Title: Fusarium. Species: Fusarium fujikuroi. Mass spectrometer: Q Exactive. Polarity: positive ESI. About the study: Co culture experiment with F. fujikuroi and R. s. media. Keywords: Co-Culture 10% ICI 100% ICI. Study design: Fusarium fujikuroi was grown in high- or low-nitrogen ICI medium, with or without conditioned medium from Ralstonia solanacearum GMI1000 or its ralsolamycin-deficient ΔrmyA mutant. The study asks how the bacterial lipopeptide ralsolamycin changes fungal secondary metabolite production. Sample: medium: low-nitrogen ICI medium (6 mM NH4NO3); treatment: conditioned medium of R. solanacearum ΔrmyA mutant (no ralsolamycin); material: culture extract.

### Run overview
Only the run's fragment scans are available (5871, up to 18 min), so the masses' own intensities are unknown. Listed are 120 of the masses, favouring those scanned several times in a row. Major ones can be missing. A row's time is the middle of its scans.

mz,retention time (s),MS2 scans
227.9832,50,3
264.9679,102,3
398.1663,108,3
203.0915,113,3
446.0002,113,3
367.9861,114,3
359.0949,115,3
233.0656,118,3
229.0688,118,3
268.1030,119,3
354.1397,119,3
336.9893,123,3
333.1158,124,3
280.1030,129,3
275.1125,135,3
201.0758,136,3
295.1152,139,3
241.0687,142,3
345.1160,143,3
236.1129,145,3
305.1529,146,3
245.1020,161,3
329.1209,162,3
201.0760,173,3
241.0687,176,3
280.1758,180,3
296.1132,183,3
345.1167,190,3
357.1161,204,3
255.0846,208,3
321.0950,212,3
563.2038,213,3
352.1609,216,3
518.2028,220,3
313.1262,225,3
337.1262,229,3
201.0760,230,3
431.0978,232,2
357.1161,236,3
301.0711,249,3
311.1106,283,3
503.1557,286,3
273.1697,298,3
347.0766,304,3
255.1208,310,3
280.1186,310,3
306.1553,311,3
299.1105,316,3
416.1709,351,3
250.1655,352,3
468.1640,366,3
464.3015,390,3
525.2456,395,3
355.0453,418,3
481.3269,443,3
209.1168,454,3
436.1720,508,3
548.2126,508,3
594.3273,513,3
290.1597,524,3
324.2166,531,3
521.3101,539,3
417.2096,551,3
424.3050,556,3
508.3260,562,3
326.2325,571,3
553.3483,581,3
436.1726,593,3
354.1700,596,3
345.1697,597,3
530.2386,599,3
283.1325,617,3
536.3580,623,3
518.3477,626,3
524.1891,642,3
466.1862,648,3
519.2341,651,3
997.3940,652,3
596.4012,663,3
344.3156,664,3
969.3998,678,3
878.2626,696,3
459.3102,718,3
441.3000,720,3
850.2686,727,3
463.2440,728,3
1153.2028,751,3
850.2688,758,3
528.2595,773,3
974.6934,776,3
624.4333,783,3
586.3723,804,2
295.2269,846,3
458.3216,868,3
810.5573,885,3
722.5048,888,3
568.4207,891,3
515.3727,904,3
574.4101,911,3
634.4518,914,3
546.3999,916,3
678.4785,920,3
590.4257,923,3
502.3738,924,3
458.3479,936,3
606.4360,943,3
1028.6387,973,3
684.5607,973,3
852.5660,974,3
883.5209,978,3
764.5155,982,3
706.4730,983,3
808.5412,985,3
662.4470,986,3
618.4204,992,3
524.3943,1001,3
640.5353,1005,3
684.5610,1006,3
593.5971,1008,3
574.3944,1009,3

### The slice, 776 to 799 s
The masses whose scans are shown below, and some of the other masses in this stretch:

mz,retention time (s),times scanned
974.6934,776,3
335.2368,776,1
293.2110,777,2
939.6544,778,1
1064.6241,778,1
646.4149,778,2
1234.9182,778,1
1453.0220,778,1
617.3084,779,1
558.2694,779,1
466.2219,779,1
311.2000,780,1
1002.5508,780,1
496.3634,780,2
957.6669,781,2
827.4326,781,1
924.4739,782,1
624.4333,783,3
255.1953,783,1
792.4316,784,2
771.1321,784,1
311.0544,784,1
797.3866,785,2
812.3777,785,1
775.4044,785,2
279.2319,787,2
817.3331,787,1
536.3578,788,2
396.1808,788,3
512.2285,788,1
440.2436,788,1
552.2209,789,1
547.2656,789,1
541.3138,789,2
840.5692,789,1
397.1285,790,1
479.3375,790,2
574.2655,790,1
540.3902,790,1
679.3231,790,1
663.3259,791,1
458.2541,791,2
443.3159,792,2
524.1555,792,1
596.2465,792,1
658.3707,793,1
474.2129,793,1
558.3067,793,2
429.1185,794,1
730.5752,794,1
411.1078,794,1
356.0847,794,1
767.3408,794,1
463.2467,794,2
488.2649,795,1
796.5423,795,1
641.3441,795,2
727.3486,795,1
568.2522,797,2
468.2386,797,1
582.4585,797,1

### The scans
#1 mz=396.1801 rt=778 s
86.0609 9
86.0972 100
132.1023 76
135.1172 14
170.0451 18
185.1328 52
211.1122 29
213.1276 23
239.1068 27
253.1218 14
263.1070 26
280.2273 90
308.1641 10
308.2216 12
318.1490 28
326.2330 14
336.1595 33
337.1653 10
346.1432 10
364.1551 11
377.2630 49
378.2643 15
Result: Tentative composition C23H26NO5+. A better scan would help confirm this.

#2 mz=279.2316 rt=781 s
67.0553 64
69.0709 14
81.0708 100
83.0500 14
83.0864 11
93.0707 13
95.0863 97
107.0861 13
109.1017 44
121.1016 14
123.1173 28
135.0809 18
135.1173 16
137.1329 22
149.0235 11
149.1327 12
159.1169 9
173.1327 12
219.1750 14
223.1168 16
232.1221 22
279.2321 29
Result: Ion formula C18H31O2+; adduct and structure open.

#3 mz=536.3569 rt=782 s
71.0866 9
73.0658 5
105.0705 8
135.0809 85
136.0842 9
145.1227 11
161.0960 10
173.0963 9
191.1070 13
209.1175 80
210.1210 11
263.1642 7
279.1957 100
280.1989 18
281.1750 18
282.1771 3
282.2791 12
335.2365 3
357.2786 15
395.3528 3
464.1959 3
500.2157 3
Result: Likely formula C30H46O7 ([M+NH4]+, ion C30H50NO7+). Class: Benzene and substituted derivatives.

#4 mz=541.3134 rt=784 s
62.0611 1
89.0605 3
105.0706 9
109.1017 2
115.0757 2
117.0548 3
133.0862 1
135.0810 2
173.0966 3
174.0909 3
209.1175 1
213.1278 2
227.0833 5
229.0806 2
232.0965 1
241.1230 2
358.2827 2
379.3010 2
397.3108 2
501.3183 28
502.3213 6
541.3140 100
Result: Appears at about the same time as scan 3, and together they fit one molecule, C30H46O7, as [M+NH4]+ there and [M+Na]+ here. That would make the ion C30H46NaO7+.
Possible structures for C30H46O7 [M+Na]+ (probability): Cucurbitacin F, CC(C)(O)C=CC(=O)C(C)(O)C1C(O)CC2(C)C3CC=C4C(CC(O)C(O)C4(C)C)C3(C)C(=O)CC12C 0.16 | Somalin, COC1CC(OC2CCC3(C)C(CCC4C3CCC3(C)C(C5=CC(=O)OC5)CCC43O)C2)OC(C)C1O 0.03 | none of these 0.81

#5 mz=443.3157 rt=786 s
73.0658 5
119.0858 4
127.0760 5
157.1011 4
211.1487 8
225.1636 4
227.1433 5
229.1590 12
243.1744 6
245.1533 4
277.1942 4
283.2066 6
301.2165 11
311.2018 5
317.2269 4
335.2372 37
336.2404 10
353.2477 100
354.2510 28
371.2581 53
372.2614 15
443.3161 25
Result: Level 3: related to the [M+H-2H2O]+ ion of 3alpha,6beta,7beta,12alpha-Tetrahydroxy-5beta-cholan-24-oic Acid, CC(CCC(=O)O)C1CCC2C3C(O)C(O)C4CC(O)CCC4(C)C3CC(O)C12C, with +C4H6 (+54.0470 Da). That gives C28H43O4+. The scaffold is a hypothesis.

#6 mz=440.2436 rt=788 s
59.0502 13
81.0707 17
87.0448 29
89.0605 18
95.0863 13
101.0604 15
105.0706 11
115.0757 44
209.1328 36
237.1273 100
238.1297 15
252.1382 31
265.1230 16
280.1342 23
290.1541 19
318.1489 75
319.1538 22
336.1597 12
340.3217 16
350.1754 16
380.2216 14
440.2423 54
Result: Tentative formulas, best first: C26H34NO5+ 0.77. If C26H34NO5+: assigned product ions: 280.1342 C18H18NO2+, 252.1382 C17H18NO+, 237.1273 C17H17O+, 209.1328 C16H17+, 115.0757 C6H11O2+, 87.0448 C4H7O2+.

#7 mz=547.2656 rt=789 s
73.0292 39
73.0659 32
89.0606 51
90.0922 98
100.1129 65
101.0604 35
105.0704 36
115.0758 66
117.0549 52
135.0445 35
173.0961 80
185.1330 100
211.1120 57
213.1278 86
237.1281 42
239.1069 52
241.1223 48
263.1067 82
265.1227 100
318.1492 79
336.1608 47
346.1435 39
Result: Tentative formulas, best first: C28H39N2O9+ 0.21. Fragments with one fitting formula: 117.0549 C5H9O3+, 115.0758 C6H11O2+, 100.1129 C6H14N+, 90.0922 C4H12NO+, 89.0606 C4H9O2+.

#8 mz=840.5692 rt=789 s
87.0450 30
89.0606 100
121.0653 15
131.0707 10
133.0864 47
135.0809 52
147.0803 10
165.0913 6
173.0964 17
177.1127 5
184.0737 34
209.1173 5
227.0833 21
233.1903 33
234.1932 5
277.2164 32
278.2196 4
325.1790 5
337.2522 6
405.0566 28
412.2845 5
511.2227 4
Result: Fragments with one fitting formula: 135.0809 C9H11O+, 133.0864 C6H13O3+, 121.0653 C8H9O+, 89.0606 C4H9O2+, 87.0450 C4H7O2+.

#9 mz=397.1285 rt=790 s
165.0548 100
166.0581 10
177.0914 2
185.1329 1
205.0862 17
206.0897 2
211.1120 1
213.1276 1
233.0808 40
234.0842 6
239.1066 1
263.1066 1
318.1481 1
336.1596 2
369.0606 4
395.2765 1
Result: Peaks explained: 233.0808 C13H13O4+, 205.0862 C12H13O3+, 165.0548 C9H9O3+. Likely formula C22H20O7 ([M+H]+, ion C22H21O7+).
Possible structures for C22H20O7 [M+H]+ (probability): CC=CC1=CC2=CC(=O)C(C)(OC(=O)c3c(C)cc(O)cc3OC)C(=O)C2=CO1 0.10 | none of these 0.90

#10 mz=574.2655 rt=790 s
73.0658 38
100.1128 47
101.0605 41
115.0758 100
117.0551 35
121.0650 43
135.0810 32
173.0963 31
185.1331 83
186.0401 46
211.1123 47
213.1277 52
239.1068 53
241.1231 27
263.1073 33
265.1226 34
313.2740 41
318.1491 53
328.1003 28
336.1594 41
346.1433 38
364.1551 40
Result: Assigned ions: 239.1068 C16H15O2+, 185.1331 C14H17+, 115.0758 C6H11O2+. Likely formula C30H39NO10 ([M+H]+, ion C30H40NO10+).

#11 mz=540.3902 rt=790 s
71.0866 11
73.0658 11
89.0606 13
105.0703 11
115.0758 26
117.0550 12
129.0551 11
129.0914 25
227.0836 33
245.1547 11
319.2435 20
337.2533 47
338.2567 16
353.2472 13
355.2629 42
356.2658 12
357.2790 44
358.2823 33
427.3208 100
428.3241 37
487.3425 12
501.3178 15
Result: Likely formula C30H50O7 ([M+NH4]+, ion C30H54NO7+).

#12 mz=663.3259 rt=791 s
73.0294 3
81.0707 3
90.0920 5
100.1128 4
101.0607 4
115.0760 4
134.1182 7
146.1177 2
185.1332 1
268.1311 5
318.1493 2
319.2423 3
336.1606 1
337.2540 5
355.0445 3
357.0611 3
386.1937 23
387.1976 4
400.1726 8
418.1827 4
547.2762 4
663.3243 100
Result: Fragments with one fitting formula: 134.1182 C6H16NO2+, 115.0760 C6H11O2+, 101.0607 C5H9O2+, 100.1128 C6H14N+, 90.0920 C4H12NO+.

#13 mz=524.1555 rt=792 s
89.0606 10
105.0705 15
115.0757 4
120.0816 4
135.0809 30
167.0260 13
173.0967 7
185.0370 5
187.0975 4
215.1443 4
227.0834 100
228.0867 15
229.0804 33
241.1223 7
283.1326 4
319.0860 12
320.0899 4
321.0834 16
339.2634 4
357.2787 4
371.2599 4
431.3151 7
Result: Fragments with one fitting formula: 135.0809 C9H11O+, 105.0705 C8H9+, 89.0606 C4H9O2+.

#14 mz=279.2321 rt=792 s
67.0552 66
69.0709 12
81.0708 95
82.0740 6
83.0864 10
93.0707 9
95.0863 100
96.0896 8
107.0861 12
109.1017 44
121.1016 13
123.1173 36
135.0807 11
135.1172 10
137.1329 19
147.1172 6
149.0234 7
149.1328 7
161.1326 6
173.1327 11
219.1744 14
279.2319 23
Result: Ion formula C18H31O2+; adduct and structure open.

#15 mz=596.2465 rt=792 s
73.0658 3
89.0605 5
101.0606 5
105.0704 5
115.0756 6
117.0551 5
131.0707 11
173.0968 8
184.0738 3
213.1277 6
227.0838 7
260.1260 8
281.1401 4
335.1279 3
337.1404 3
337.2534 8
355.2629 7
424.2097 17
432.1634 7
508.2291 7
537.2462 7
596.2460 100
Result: Likely formula C30H39NO10 ([M+Na]+, ion C30H39NNaO10+). This ion alone may not settle the call.

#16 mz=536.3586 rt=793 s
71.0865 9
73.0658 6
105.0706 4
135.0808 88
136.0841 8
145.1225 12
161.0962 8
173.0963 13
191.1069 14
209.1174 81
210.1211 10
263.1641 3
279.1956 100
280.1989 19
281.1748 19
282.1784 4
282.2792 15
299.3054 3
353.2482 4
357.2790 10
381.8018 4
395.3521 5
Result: Likely formula C30H46O7 ([M+NH4]+, ion C30H50NO7+).

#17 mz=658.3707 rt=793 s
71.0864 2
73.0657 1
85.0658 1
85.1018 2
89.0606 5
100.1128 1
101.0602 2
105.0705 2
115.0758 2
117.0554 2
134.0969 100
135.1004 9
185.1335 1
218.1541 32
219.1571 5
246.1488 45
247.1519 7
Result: Fragments with one fitting formula: 134.0969 C9H12N+, 89.0606 C4H9O2+.

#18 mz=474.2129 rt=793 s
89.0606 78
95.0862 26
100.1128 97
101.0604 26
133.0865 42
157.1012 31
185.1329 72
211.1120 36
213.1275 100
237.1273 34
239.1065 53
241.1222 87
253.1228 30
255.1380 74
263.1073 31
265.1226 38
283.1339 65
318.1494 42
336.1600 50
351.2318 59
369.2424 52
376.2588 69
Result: Likely formula C25H31NO8 ([M+H]+, ion C25H32NO8+).
Possible structures for C25H31NO8 [M+H]+ (probability): CC=C(C=C(C)C=C(C)C=CC=C(C)C(=O)C12OC1C(O)(CCOC(C)=O)NC2=O)C(=O)OC (in silico) 0.10 | none of these 0.90

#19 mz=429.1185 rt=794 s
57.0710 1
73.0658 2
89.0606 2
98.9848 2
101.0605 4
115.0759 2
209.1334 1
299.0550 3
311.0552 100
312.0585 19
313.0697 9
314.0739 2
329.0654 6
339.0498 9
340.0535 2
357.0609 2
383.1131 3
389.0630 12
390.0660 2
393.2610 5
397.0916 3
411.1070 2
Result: Tentative composition C22H21O9+. This ion alone may not settle the call.

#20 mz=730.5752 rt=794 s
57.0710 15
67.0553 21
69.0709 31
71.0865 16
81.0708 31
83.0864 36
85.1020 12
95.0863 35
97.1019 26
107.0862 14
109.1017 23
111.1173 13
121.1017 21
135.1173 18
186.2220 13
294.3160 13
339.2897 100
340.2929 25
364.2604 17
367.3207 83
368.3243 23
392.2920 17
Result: Ion formula C41H81NO7P+; adduct and structure open.

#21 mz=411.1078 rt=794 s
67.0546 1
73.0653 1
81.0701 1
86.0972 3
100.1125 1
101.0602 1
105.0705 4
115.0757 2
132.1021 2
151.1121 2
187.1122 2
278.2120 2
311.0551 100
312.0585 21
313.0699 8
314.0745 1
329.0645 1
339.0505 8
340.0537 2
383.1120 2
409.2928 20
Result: Tentative formulas, best first: C19H19F3N2O3P+ 0.24.

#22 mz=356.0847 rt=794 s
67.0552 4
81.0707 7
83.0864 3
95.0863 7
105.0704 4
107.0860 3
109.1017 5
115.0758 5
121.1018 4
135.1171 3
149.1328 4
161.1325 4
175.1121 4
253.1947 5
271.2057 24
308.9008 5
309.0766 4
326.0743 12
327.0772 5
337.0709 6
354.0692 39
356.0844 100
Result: Fragments with one fitting formula: 121.1018 C9H13+, 115.0758 C6H11O2+, 109.1017 C8H13+, 95.0863 C7H11+, 81.0707 C6H9+.

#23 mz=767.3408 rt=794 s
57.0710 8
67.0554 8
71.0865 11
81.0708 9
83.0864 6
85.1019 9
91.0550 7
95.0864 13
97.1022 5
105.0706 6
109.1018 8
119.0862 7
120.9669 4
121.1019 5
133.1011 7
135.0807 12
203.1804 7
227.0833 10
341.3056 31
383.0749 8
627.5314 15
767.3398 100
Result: Fragments with one fitting formula: 109.1018 C8H13+, 95.0864 C7H11+, 85.1019 C6H13+, 81.0708 C6H9+, 71.0865 C5H11+.

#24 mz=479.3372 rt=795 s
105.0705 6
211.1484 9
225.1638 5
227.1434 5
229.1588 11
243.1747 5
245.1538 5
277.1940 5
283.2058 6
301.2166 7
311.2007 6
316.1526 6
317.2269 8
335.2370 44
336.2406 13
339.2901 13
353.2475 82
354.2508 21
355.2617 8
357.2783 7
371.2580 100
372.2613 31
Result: Fragments: 339.2901 C21H39O3+, 229.1588 C16H21O+, 211.1484 C16H19+. Likely formula C28H46O6 ([M+H]+, ion C28H47O6+). Much of the strong signal is not assigned to this ion.

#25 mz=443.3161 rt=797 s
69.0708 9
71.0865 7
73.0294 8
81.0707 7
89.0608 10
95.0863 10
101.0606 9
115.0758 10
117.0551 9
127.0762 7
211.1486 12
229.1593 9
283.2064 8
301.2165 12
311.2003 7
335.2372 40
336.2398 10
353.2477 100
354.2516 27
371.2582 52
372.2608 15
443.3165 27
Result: Fragment formulas: 371.2582 C24H35O3+, 353.2477 C24H33O2+, 301.2165 C20H29O2+, 211.1486 C16H19+. Ion formula C28H43O4+; adduct and structure open. Class: Steroids and steroid derivatives.

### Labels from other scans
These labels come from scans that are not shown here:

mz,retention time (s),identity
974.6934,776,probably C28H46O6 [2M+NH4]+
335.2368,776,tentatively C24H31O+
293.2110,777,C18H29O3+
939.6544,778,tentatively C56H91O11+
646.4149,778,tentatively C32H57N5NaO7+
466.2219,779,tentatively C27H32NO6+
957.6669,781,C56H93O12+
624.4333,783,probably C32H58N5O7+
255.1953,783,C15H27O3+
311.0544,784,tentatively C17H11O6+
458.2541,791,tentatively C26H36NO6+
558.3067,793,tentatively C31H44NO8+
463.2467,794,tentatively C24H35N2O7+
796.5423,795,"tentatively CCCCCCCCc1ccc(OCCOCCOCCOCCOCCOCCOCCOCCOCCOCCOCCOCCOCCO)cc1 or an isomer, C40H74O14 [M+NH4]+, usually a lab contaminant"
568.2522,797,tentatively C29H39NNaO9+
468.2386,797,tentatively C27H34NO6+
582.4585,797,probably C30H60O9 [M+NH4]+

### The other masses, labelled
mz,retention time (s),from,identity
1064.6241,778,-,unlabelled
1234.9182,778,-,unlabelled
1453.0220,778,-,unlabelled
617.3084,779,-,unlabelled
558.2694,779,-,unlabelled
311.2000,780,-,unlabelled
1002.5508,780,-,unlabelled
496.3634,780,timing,probably [M+NH4]+ of the molecule that gives 974.6934 (C28H46O6)
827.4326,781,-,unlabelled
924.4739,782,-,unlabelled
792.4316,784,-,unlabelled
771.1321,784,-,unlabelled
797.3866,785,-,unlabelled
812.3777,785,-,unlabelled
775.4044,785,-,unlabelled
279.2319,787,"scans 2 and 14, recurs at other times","C18H31O2+ (perhaps background, or a peak's tail)"
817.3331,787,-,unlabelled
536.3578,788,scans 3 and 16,probably C30H46O7 [M+NH4]+
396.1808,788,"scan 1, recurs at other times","tentatively C23H26NO5+ (perhaps background, or a peak's tail)"
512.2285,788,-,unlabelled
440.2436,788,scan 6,unlabelled
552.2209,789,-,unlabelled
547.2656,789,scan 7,unlabelled
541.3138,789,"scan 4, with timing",probably [M+Na]+ of the molecule that gives 536.3578 (C30H46O7)
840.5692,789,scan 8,unlabelled
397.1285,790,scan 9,probably C22H20O7 [M+H]+
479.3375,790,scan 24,probably C28H46O6 [M+H]+ (the spectrum may be mixed)
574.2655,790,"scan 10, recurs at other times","probably C30H39NO10 [M+H]+ (perhaps background, or a peak's tail)"
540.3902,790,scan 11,probably C30H50O7 [M+NH4]+
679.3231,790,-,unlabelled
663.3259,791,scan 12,unlabelled
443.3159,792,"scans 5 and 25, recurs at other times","C28H43O4+ (perhaps background, or a peak's tail)"
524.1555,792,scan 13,unlabelled
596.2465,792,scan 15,probably C30H39NO10 [M+Na]+
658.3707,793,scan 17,unlabelled
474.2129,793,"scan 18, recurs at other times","probably C25H31NO8 [M+H]+ (perhaps background, or a peak's tail)"
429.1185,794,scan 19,tentatively C22H21O9+
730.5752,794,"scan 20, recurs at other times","C41H81NO7P+ (perhaps background, or a peak's tail)"
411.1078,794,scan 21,unlabelled
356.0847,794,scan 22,unlabelled
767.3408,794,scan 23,unlabelled
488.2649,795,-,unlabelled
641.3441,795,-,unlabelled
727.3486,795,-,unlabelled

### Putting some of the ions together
- At 776 s, 2 masses probably come from one molecule, C28H46O6: 974.6934 [2M+NH4]+ and 496.3634 [M+NH4]+.
- At 788 s, 2 masses probably come from one molecule, C30H46O7: 536.3578 [M+NH4]+ and 541.3138 [M+Na]+.